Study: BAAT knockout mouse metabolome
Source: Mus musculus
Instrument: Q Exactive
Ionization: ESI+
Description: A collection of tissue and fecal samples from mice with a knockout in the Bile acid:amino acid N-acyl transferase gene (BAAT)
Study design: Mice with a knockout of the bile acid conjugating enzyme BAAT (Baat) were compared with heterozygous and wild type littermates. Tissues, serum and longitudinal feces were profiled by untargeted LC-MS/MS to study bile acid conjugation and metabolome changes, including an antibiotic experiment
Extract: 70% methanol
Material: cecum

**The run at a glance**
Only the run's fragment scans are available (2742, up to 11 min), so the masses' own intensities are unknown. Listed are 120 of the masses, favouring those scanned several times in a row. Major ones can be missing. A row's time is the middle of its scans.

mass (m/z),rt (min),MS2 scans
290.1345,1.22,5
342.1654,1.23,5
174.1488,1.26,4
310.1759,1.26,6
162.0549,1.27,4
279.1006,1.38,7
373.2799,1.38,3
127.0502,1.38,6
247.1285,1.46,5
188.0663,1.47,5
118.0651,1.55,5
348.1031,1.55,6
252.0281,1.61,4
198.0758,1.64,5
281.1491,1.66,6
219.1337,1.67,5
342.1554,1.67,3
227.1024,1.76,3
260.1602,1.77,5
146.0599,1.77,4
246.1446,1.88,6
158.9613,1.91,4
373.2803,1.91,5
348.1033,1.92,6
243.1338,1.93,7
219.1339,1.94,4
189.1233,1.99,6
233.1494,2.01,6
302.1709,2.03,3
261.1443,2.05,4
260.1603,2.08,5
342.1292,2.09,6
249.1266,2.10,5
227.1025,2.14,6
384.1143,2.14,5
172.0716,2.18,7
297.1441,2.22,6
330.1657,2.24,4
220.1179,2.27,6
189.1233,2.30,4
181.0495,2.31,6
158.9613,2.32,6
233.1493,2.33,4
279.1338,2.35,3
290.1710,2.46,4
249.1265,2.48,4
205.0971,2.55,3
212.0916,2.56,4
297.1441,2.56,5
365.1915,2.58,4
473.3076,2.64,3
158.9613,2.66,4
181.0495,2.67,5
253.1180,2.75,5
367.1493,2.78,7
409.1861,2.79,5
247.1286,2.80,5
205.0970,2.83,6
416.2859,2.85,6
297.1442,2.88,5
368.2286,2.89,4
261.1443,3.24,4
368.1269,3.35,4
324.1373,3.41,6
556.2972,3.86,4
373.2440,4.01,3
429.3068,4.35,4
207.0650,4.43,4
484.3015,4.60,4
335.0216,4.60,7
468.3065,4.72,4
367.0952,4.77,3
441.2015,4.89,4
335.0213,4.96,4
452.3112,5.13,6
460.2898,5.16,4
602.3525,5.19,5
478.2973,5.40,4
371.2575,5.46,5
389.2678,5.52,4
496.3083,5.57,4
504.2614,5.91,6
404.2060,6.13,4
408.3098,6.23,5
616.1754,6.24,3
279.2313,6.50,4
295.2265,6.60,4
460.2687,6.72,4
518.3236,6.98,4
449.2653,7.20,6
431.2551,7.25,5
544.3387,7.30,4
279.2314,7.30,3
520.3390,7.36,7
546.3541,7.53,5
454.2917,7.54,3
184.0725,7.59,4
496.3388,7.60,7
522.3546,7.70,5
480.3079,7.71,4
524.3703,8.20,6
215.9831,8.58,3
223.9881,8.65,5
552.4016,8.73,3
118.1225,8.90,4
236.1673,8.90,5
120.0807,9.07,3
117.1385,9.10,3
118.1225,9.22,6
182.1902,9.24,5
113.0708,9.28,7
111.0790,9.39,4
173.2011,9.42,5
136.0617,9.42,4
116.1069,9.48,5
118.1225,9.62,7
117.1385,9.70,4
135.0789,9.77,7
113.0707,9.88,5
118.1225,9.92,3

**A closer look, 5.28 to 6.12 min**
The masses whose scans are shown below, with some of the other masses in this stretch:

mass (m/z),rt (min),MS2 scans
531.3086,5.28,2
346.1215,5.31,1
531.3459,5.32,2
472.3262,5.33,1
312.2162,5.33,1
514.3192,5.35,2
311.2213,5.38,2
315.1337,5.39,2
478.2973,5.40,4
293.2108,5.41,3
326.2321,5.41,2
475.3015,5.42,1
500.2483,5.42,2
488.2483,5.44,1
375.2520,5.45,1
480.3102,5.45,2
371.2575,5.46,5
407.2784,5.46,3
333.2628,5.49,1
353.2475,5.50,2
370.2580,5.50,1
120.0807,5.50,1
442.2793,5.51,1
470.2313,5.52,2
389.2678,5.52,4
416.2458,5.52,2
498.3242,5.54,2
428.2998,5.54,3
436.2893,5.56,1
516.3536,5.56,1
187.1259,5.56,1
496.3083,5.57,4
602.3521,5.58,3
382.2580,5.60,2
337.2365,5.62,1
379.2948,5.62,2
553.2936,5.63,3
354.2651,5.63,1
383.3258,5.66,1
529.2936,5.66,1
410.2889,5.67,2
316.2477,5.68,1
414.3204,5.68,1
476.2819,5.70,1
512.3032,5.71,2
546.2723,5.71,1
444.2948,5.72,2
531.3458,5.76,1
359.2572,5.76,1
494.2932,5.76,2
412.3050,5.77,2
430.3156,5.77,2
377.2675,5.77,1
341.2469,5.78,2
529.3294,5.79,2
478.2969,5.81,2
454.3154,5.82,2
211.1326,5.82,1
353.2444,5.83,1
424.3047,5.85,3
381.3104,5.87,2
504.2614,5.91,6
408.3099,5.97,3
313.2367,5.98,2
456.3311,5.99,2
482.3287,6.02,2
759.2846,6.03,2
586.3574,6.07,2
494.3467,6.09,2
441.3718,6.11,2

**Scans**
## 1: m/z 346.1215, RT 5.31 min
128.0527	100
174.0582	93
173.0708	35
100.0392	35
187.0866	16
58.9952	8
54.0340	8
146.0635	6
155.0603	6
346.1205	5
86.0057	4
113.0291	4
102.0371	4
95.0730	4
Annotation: Level 4: C17H19N3O3S | [M+H]+.
Assigned peaks:
- m/z 54.0340 C3H4N+
- m/z 58.9952 C2H3S+
- m/z 86.0057 C3H4NS+
- m/z 100.0392 C4H6NO2+
- m/z 102.0371 C4H8NS+
- m/z 128.0527 C6H10NS+
- m/z 146.0635 C6H12NOS+
- m/z 155.0603 C10H7N2+
- m/z 173.0708 C10H9N2O+
- m/z 174.0582 C7H12NO2S+
- m/z 187.0866 C11H11N2O+
- m/z 346.1205 C17H20N3O3S+ precursor

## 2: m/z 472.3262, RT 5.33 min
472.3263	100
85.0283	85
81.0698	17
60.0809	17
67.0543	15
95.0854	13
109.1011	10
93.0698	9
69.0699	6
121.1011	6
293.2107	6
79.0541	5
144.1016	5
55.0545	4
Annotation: Ion formula C25H46NO7+; adduct and structure open. Confidence 0.99.
Assigned peaks:
- m/z 55.0545 C4H7+
- m/z 60.0809 C3H10N+
- m/z 67.0543 C5H7+
- m/z 69.0699 C5H9+
- m/z 79.0541 C6H7+
- m/z 81.0698 C6H9+
- m/z 85.0283 C4H5O2+
- m/z 93.0698 C7H9+
- m/z 95.0854 C7H11+
- m/z 109.1011 C8H13+
- m/z 121.1011 C9H13+
- m/z 144.1016 C7H14NO2+
- m/z 293.2107 C18H29O3+
- m/z 472.3263 C25H46NO7+ precursor

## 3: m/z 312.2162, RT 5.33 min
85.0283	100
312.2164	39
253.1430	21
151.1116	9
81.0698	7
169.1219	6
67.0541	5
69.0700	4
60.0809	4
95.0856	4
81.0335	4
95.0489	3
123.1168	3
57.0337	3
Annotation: Lipid: CAR 10:2 (C17H29NO4, [M+H]+).
Assigned peaks:
- m/z 67.0541 C5H7+
- m/z 81.0698 C6H9+
- m/z 85.0283 C4H5O2+
- m/z 151.1116 C10H15O+
- m/z 169.1219 C10H17O2+
- m/z 253.1430 C14H21O4+ (loss of C3H9N)
- m/z 312.2164 C17H30NO4+ precursor

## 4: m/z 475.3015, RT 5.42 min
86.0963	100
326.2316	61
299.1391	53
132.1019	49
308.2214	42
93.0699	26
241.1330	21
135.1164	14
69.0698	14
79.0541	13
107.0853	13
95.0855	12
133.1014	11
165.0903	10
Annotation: Likely formula C23H39NO8 ([M+NH4]+, ion C23H43N2O8+). Confidence 0.88.
Ranked candidates for C23H39NO8 [M+NH4]+:
- CCC=CCC1C(CC(=O)NC(C(=O)O)C(C)CC)CCC1OC1OCC(O)C(O)C1O (in silico): 10%
- something else: 90%
Assigned peaks:
- m/z 69.0698 C5H9+
- m/z 79.0541 C6H7+
- m/z 86.0963 C5H12N+
- m/z 93.0699 C7H9+
- m/z 95.0855 C7H11+
- m/z 107.0853 C8H11+
- m/z 132.1019 C6H14NO2+
- m/z 133.1014 C10H13+
- m/z 135.1164 C10H15+
- m/z 165.0903 C10H13O2+
- m/z 241.1330 C15H17N2O+
- m/z 308.2214 C18H30NO3+
- m/z 326.2316 C18H32NO4+

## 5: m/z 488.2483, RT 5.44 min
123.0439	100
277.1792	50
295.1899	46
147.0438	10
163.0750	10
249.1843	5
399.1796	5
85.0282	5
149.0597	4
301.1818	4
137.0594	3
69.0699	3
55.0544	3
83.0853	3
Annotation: Likely formula C23H34O10 ([M+NH4]+, ion C23H38NO10+). Confidence 1.00.
Ranked candidates for C23H34O10 [M+NH4]+:
- O=C(O)CCCCCCCCCCc1cc(O)cc(OC2OC(C(=O)O)C(O)C(O)C2O)c1 (in silico): 11%
- something else: 89%
Assigned peaks:
- m/z 85.0282 C4H5O2+
- m/z 123.0439 C7H7O2+
- m/z 147.0438 C9H7O2+
- m/z 149.0597 C9H9O2+
- m/z 163.0750 C10H11O2+
- m/z 249.1843 C16H25O2+
- m/z 277.1792 C17H25O3+
- m/z 295.1899 C17H27O4+
- m/z 399.1796 C23H27O6+

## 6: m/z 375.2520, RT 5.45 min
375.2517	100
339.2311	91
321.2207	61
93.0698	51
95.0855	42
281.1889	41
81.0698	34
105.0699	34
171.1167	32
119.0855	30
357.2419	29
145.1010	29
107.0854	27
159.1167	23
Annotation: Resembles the [M+H-H2O]+ spectrum of Gitoxigenin (CC12CCC(O)CC1CCC1C2CCC2(C)C(C3=CC(=O)OC3)C(O)CC12O, m/z 373.2373); the precursor differs by +H2. Ion formula C23H35O4+. Treat the relationship as a lead only.
Assigned peaks:
- m/z 81.0698 C6H9+
- m/z 93.0698 C7H9+
- m/z 95.0855 C7H11+
- m/z 105.0699 C8H9+
- m/z 107.0854 C8H11+
- m/z 119.0855 C9H11+
- m/z 145.1010 C11H13+
- m/z 159.1167 C12H15+
- m/z 171.1167 C13H15+
- m/z 321.2207 C23H29O+ (loss of 3 H2O)
- m/z 339.2311 C23H31O2+ (loss of 2 H2O)
- m/z 357.2419 C23H33O3+ (loss of H2O)
- m/z 375.2517 C23H35O4+ precursor

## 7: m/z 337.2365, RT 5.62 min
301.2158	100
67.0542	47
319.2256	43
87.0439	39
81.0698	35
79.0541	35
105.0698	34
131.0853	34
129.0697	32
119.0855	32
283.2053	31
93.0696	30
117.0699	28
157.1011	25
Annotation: Ion formula C20H33O4+; adduct and structure open. Confidence 1.00.
Assigned peaks:
- m/z 67.0542 C5H7+
- m/z 79.0541 C6H7+
- m/z 81.0698 C6H9+
- m/z 87.0439 C4H7O2+
- m/z 93.0696 C7H9+
- m/z 105.0698 C8H9+
- m/z 117.0699 C9H9+
- m/z 119.0855 C9H11+
- m/z 129.0697 C10H9+
- m/z 131.0853 C10H11+
- m/z 157.1011 C12H13+
- m/z 283.2053 C20H27O+ (loss of 3 H2O)
- m/z 301.2158 C20H29O2+ (loss of 2 H2O)
- m/z 319.2256 C20H31O3+ (loss of H2O)

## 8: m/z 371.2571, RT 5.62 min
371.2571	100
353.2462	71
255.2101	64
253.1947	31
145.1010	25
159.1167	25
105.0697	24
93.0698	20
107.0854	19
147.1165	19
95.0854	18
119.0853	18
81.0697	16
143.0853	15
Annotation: Ion formula C24H35O3+; adduct and structure open. Confidence 1.00.
Assigned peaks:
- m/z 81.0697 C6H9+
- m/z 93.0698 C7H9+
- m/z 95.0854 C7H11+
- m/z 105.0697 C8H9+
- m/z 107.0854 C8H11+
- m/z 119.0853 C9H11+
- m/z 143.0853 C11H11+
- m/z 145.1010 C11H13+
- m/z 147.1165 C11H15+
- m/z 159.1167 C12H15+
- m/z 253.1947 C19H25+
- m/z 255.2101 C19H27+
- m/z 353.2462 C24H33O2+ (loss of H2O)
- m/z 371.2571 C24H35O3+ precursor

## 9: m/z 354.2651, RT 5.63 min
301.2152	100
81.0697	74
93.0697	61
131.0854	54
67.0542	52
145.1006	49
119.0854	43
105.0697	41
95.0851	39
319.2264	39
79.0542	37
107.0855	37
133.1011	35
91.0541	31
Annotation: Ion formula C20H36NO4+; adduct and structure open. Confidence 1.00.
Assigned peaks:
- m/z 67.0542 C5H7+
- m/z 79.0542 C6H7+
- m/z 81.0697 C6H9+
- m/z 91.0541 C7H7+
- m/z 93.0697 C7H9+
- m/z 95.0851 C7H11+
- m/z 105.0697 C8H9+
- m/z 107.0855 C8H11+
- m/z 119.0854 C9H11+
- m/z 131.0854 C10H11+
- m/z 133.1011 C10H13+
- m/z 145.1006 C11H13+
- m/z 301.2152 C20H29O2+ (loss of 2 H2O + NH3)
- m/z 319.2264 C20H31O3+ (loss of H2O + NH3)

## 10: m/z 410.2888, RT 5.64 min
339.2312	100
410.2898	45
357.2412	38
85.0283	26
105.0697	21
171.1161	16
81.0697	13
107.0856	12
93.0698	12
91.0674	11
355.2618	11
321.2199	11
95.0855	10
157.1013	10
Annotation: Tentative composition C23H40NO5+. Confidence 0.69.
Assigned peaks:
- m/z 81.0697 C6H9+
- m/z 85.0283 C4H5O2+
- m/z 93.0698 C7H9+
- m/z 95.0855 C7H11+
- m/z 105.0697 C8H9+
- m/z 107.0856 C8H11+
- m/z 157.1013 C12H13+
- m/z 171.1161 C13H15+
- m/z 321.2199 C23H29O+
- m/z 339.2312 C23H31O2+
- m/z 357.2412 C23H33O3+ (loss of 2 H2O + NH3)
- m/z 410.2898 C23H40NO5+ precursor

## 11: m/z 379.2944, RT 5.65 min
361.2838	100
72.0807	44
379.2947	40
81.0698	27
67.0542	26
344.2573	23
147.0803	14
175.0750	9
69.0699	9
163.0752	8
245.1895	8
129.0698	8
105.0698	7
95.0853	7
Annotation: Likely formula C22H38N2O3 ([M+H]+, ion C22H39N2O3+). Confidence 0.74.
Assigned peaks:
- m/z 67.0542 C5H7+
- m/z 69.0699 C5H9+
- m/z 72.0807 C4H10N+
- m/z 81.0698 C6H9+
- m/z 95.0853 C7H11+
- m/z 105.0698 C8H9+
- m/z 129.0698 C10H9+
- m/z 147.0803 C10H11O+
- m/z 163.0752 C10H11O2+
- m/z 175.0750 C11H11O2+
- m/z 245.1895 C17H25O+
- m/z 344.2573 C22H34NO2+ (loss of H2O + NH3)
- m/z 361.2838 C22H37N2O2+ (loss of H2O)
- m/z 379.2947 C22H39N2O3+ precursor

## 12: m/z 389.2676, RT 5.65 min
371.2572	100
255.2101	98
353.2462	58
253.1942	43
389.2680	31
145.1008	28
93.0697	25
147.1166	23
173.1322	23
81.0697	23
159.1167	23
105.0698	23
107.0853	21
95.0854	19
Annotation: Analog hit: 9-acetyl-17-hydroxy-10,14-dimethyl-20-oxahexacyclo[11.9.0.0<2,10>.0<4,9>.0<14, 19>.0<19,21>]docosane | CC(=O)C12CCCCC1CC1C3CC4OC45CC(O)CCC5(C)C3CCC12C | [M+H]+ | delta +1.9793 | +O -CH2. So [M+H]+ of C24H36O4. The link is tentative.
Assigned peaks:
- m/z 81.0697 C6H9+
- m/z 93.0697 C7H9+
- m/z 95.0854 C7H11+
- m/z 105.0698 C8H9+
- m/z 107.0853 C8H11+
- m/z 145.1008 C11H13+
- m/z 147.1166 C11H15+
- m/z 159.1167 C12H15+
- m/z 173.1322 C13H17+
- m/z 353.2462 C24H33O2+ (loss of 2 H2O)
- m/z 371.2572 C24H35O3+ (loss of H2O)
- m/z 389.2680 C24H37O4+ precursor

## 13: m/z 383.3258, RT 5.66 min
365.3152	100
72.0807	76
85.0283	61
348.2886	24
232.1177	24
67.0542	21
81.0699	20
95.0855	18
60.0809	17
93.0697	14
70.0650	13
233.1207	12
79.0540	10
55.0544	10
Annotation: Likely formula C22H42N2O3 ([M+H]+, ion C22H43N2O3+). Confidence 0.95.
Assigned peaks:
- m/z 55.0544 C4H7+
- m/z 60.0809 C3H10N+
- m/z 67.0542 C5H7+
- m/z 70.0650 C4H8N+
- m/z 72.0807 C4H10N+
- m/z 79.0540 C6H7+
- m/z 81.0699 C6H9+
- m/z 85.0283 C4H5O2+
- m/z 93.0697 C7H9+
- m/z 95.0855 C7H11+
- m/z 348.2886 C22H38NO2+ (loss of H2O + NH3)
- m/z 365.3152 C22H41N2O2+ (loss of H2O)

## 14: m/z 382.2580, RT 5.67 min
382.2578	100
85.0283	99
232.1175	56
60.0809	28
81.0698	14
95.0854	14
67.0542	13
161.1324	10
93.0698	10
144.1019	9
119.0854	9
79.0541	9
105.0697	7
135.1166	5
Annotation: Lipid: CAR 14:3;O (C21H35NO5, [M+H]+). Only the carbons, unsaturation and extra oxygens of the chain are known.
Assigned peaks:
- m/z 60.0809 C3H10N+
- m/z 67.0542 C5H7+
- m/z 79.0541 C6H7+
- m/z 81.0698 C6H9+
- m/z 85.0283 C4H5O2+
- m/z 93.0698 C7H9+
- m/z 95.0854 C7H11+
- m/z 105.0697 C8H9+
- m/z 119.0854 C9H11+
- m/z 135.1166 C10H15+
- m/z 144.1019 C7H14NO2+
- m/z 161.1324 C12H17+
- m/z 232.1175 C10H18NO5+
- m/z 382.2578 C21H36NO5+ precursor

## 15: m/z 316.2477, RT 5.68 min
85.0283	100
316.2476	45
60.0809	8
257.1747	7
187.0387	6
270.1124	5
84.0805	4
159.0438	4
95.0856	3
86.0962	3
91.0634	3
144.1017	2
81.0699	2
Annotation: Lipid CAR 10:0 (C17H33NO4, [M+H]+), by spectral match.
Assigned peaks:
- m/z 60.0809 C3H10N+
- m/z 81.0699 C6H9+
- m/z 85.0283 C4H5O2+
- m/z 95.0856 C7H11+
- m/z 144.1017 C7H14NO2+
- m/z 257.1747 C14H25O4+ (loss of C3H9N)
- m/z 316.2476 C17H34NO4+ precursor

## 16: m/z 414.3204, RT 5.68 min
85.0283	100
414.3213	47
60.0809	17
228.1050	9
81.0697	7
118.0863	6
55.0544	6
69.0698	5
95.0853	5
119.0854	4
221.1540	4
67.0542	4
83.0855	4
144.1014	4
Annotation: [M+H]+ of CAR 16:1;O, C23H43NO5 (rule-based lipid annotation).
Assigned peaks:
- m/z 55.0544 C4H7+
- m/z 60.0809 C3H10N+
- m/z 67.0542 C5H7+
- m/z 69.0698 C5H9+
- m/z 81.0697 C6H9+
- m/z 85.0283 C4H5O2+
- m/z 95.0853 C7H11+
- m/z 118.0863 C5H12NO2+
- m/z 119.0854 C9H11+
- m/z 221.1540 C14H21O2+
- m/z 414.3213 C23H44NO5+ precursor

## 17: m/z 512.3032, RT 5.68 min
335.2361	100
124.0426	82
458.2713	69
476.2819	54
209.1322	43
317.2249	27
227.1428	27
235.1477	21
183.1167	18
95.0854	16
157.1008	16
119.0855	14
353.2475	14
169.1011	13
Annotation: Ion formula C27H46NO6S+; adduct and structure open. Confidence 0.95. Class: Steroids and steroid derivatives.
Assigned peaks:
- m/z 95.0854 C7H11+
- m/z 119.0855 C9H11+
- m/z 124.0426 C3H10NO2S+
- m/z 157.1008 C12H13+
- m/z 169.1011 C13H13+
- m/z 183.1167 C14H15+
- m/z 209.1322 C16H17+
- m/z 227.1428 C16H19O+
- m/z 235.1477 C18H19+
- m/z 317.2249 C24H29+
- m/z 335.2361 C24H31O+
- m/z 353.2475 C24H33O2+
- m/z 458.2713 C27H40NO3S+ (loss of 3 H2O)
- m/z 476.2819 C27H42NO4S+ (loss of 2 H2O)

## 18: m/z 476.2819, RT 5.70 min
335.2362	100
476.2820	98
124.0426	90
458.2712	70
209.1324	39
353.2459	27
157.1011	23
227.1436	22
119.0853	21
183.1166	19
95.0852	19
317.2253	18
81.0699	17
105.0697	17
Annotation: Tentative composition C27H42NO4S+. Confidence 0.57.
Assigned peaks:
- m/z 81.0699 C6H9+
- m/z 95.0852 C7H11+
- m/z 105.0697 C8H9+
- m/z 119.0853 C9H11+
- m/z 124.0426 C3H10NO2S+
- m/z 157.1011 C12H13+
- m/z 183.1166 C14H15+
- m/z 209.1324 C16H17+
- m/z 227.1436 C16H19O+
- m/z 317.2253 C24H29+
- m/z 335.2362 C24H31O+
- m/z 353.2459 C24H33O2+
- m/z 458.2712 C27H40NO3S+ (loss of H2O)
- m/z 476.2820 C27H42NO4S+ precursor

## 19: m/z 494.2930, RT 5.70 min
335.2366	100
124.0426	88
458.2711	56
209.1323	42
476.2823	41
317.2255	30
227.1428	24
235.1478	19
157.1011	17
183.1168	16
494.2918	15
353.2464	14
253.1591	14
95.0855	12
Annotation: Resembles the [M+H-H2O]+ spectrum of a known compound (CC(CCC(=O)NCCS(=O)(=O)O)C1CCC2C3C(O)CC4CC(=O)CCC4(C)C3CC(O)C12C, m/z 496.2727); the precursor differs by +CH2 -O. That gives C27H44NO5S+. The scaffold is a hypothesis.
Assigned peaks:
- m/z 124.0426 C3H10NO2S+
- m/z 157.1011 C12H13+
- m/z 183.1168 C14H15+
- m/z 209.1323 C16H17+
- m/z 227.1428 C16H19O+
- m/z 235.1478 C18H19+
- m/z 253.1591 C18H21O+
- m/z 317.2255 C24H29+
- m/z 335.2366 C24H31O+
- m/z 353.2464 C24H33O2+
- m/z 458.2711 C27H40NO3S+ (loss of 2 H2O)
- m/z 476.2823 C27H42NO4S+ (loss of H2O)
- m/z 494.2918 C27H44NO5S+ precursor

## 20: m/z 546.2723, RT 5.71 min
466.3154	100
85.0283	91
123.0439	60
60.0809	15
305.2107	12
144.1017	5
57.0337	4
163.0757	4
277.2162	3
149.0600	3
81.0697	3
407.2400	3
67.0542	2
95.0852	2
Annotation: Likely formula C26H43NO9S ([M+H]+, ion C26H44NO9S+). Confidence 0.97.
Ranked candidates for C26H43NO9S [M+H]+:
- C[N+](C)(C)CC(CC(=O)[O-])OC(=O)CCCCCCCCCCCCc1cc(O)cc(OS(=O)(=O)O)c1 (in silico): 22%
- something else: 78%
Assigned peaks:
- m/z 57.0337 C3H5O+
- m/z 60.0809 C3H10N+
- m/z 85.0283 C4H5O2+
- m/z 123.0439 C7H7O2+
- m/z 144.1017 C7H14NO2+
- m/z 305.2107 C19H29O3+
- m/z 466.3154 C26H44NO6+ (loss of SO3)

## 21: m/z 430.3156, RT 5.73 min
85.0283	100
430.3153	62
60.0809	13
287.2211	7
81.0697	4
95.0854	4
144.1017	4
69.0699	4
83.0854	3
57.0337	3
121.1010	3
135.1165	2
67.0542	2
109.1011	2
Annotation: CAR 16:1;O2, C23H43NO6, [M+H]+; acylcarnitine by its class-specific fragments.
Assigned peaks:
- m/z 60.0809 C3H10N+
- m/z 85.0283 C4H5O2+
- m/z 287.2211 C16H31O4+
- m/z 430.3153 C23H44NO6+ precursor

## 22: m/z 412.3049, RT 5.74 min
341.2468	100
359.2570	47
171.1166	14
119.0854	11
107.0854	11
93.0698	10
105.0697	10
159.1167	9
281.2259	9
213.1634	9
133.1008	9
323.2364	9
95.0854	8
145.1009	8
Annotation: Ion formula C23H42NO5+; adduct and structure open. Confidence 1.00. Class: Steroids and steroid derivatives.
Assigned peaks:
- m/z 93.0698 C7H9+
- m/z 95.0854 C7H11+
- m/z 105.0697 C8H9+
- m/z 107.0854 C8H11+
- m/z 119.0854 C9H11+
- m/z 133.1008 C10H13+
- m/z 145.1009 C11H13+
- m/z 159.1167 C12H15+
- m/z 171.1166 C13H15+
- m/z 213.1634 C16H21+
- m/z 281.2259 C21H29+
- m/z 323.2364 C23H31O+
- m/z 341.2468 C23H33O2+
- m/z 359.2570 C23H35O3+ (loss of 2 H2O + NH3)

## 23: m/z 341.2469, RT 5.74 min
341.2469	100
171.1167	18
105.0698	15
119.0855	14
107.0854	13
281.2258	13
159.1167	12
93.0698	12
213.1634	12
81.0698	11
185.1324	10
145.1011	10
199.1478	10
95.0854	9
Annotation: Ion formula C23H33O2+; adduct and structure open. Confidence 1.00.
Assigned peaks:
- m/z 81.0698 C6H9+
- m/z 93.0698 C7H9+
- m/z 95.0854 C7H11+
- m/z 105.0698 C8H9+
- m/z 107.0854 C8H11+
- m/z 119.0855 C9H11+
- m/z 145.1011 C11H13+
- m/z 159.1167 C12H15+
- m/z 171.1167 C13H15+
- m/z 185.1324 C14H17+
- m/z 199.1478 C15H19+
- m/z 213.1634 C16H21+
- m/z 281.2258 C21H29+ (loss of C2H4O2)
- m/z 341.2469 C23H33O2+ precursor

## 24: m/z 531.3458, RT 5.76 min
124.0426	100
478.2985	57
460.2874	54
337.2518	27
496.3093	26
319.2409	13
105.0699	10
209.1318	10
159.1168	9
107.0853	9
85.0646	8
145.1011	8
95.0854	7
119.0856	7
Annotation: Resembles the [M+NH4]+ spectrum of Taurocholic acid (CC(CCC(=O)NCCS(=O)(=O)O)C1CCC2C3C(O)CC4CC(O)CCC4(C)C3CC(O)C12C, m/z 533.3255); the precursor differs by +CH2 -O. Likely C27H47NO6S, observed as [M+NH4]+. The formula is firmer than the structure.
Assigned peaks:
- m/z 95.0854 C7H11+
- m/z 105.0699 C8H9+
- m/z 107.0853 C8H11+
- m/z 119.0856 C9H11+
- m/z 124.0426 C3H10NO2S+
- m/z 145.1011 C11H13+
- m/z 159.1168 C12H15+
- m/z 460.2874 C27H42NO3S+
- m/z 478.2985 C27H44NO4S+ (loss of 2 H2O + NH3)
- m/z 496.3093 C27H46NO5S+ (loss of H2O + NH3)

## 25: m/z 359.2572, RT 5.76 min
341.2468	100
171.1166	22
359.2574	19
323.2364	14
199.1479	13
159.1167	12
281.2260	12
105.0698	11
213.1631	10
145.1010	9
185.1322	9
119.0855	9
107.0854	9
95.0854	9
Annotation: Ion formula C23H35O3+; adduct and structure open. Confidence 1.00.
Assigned peaks:
- m/z 95.0854 C7H11+
- m/z 105.0698 C8H9+
- m/z 107.0854 C8H11+
- m/z 119.0855 C9H11+
- m/z 145.1010 C11H13+
- m/z 159.1167 C12H15+
- m/z 171.1166 C13H15+
- m/z 185.1322 C14H17+
- m/z 199.1479 C15H19+
- m/z 213.1631 C16H21+
- m/z 281.2260 C21H29+ (loss of C2H6O3)
- m/z 323.2364 C23H31O+ (loss of 2 H2O)
- m/z 341.2468 C23H33O2+ (loss of H2O)
- m/z 359.2574 C23H35O3+ precursor

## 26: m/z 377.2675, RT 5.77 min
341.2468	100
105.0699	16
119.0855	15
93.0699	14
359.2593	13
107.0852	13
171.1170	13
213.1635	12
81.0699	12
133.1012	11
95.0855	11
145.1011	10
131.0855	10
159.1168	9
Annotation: Ion formula C23H37O4+; adduct and structure open. Confidence 1.00.
Assigned peaks:
- m/z 81.0699 C6H9+
- m/z 93.0699 C7H9+
- m/z 95.0855 C7H11+
- m/z 105.0699 C8H9+
- m/z 107.0852 C8H11+
- m/z 119.0855 C9H11+
- m/z 131.0855 C10H11+
- m/z 133.1012 C10H13+
- m/z 145.1011 C11H13+
- m/z 159.1168 C12H15+
- m/z 171.1170 C13H15+
- m/z 213.1635 C16H21+
- m/z 341.2468 C23H33O2+ (loss of 2 H2O)

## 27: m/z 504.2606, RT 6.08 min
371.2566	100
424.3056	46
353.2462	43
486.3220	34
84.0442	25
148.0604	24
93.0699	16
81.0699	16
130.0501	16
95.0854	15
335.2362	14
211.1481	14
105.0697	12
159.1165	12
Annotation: Ion formula C24H42NO8S+; adduct and structure open. Confidence 0.94.
Assigned peaks:
- m/z 81.0699 C6H9+
- m/z 93.0699 C7H9+
- m/z 95.0854 C7H11+
- m/z 105.0697 C8H9+
- m/z 159.1165 C12H15+
- m/z 211.1481 C16H19+
- m/z 424.3056 C24H42NO5+ (loss of SO3)

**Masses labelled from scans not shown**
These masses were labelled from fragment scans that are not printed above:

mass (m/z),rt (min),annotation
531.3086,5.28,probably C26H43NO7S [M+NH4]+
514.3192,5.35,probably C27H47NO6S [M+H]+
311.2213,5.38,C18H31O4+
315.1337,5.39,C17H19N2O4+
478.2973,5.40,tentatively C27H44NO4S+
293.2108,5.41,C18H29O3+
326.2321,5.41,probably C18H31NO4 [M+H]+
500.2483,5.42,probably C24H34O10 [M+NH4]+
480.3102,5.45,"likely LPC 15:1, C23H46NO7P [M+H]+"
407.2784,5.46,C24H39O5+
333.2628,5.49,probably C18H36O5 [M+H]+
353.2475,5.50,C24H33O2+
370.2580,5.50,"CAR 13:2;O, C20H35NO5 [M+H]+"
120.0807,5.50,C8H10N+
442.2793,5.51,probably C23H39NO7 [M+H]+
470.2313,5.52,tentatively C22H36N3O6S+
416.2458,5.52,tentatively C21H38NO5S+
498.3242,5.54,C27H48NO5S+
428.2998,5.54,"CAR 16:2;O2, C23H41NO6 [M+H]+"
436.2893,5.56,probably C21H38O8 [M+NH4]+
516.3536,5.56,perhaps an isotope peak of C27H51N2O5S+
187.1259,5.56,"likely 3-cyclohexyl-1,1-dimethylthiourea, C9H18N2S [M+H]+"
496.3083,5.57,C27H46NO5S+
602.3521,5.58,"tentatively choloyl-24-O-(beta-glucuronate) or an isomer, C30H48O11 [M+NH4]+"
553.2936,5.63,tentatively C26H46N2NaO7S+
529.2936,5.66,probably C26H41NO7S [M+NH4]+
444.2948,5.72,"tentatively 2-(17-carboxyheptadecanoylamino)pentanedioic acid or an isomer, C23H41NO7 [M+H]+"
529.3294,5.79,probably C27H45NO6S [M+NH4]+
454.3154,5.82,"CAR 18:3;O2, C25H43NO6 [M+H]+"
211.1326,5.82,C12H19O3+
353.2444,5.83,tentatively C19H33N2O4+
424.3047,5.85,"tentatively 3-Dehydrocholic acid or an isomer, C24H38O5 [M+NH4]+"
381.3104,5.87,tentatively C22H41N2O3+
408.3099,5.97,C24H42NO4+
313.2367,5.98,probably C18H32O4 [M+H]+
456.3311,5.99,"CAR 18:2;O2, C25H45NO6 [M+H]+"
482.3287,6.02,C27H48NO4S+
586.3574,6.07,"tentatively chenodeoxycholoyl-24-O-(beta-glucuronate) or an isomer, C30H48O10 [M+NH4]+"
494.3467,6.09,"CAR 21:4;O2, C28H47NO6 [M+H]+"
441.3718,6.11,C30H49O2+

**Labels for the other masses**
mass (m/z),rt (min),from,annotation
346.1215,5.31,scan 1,probably C17H19N3O3S [M+H]+
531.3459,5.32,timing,probably [M+NH4]+ of the molecule that gives 514.3192 (C27H47NO6S)
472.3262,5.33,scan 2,C25H46NO7+
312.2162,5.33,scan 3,"CAR 10:2, C17H29NO4 [M+H]+"
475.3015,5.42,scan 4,probably C23H39NO8 [M+NH4]+
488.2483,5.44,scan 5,probably C23H34O10 [M+NH4]+
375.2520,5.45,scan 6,C23H35O4+
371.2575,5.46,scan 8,C24H35O3+
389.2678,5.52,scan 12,probably C24H36O4 [M+H]+
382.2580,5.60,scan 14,"CAR 14:3;O, C21H35NO5 [M+H]+"
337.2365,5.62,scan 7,C20H33O4+
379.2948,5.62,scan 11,probably C22H38N2O3 [M+H]+
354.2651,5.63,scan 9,C20H36NO4+
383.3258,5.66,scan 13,probably C22H42N2O3 [M+H]+
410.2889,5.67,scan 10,tentatively C23H40NO5+
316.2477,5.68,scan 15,"putatively CAR 10:0, C17H33NO4 [M+H]+"
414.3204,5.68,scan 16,"CAR 16:1;O, C23H43NO5 [M+H]+"
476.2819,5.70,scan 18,tentatively C27H42NO4S+
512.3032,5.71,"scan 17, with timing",probably [M+H]+ of the molecule that gives 529.3294 (C27H45NO6S)
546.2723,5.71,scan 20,probably C26H43NO9S [M+H]+
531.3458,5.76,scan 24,probably C27H47NO6S [M+NH4]+
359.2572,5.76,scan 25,C23H35O3+
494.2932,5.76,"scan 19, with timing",probably [M+H-H2O]+ of the molecule that gives 529.3294 (C27H45NO6S)
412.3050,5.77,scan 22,C23H42NO5+
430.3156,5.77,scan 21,"CAR 16:1;O2, C23H43NO6 [M+H]+"
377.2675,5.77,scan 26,C23H37O4+
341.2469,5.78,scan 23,C23H33O2+
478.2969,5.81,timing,probably [M+H-2H2O]+ of the molecule that gives 531.3458 (C27H47NO6S)
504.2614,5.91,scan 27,C24H42NO8S+
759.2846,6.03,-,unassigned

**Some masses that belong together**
- At 5.35 min, 2 masses probably come from one molecule, C27H47NO6S: 514.3192 [M+H]+ and 531.3459 [M+NH4]+.
- At 5.76 min, 2 masses probably come from one molecule, C27H47NO6S: 531.3458 [M+NH4]+ and 478.2969 [M+H-2H2O]+.
- At 5.79 min, 3 masses probably come from one molecule, C27H45NO6S: 529.3294 [M+NH4]+, 512.3032 [M+H]+ and 494.2932 [M+H-H2O]+.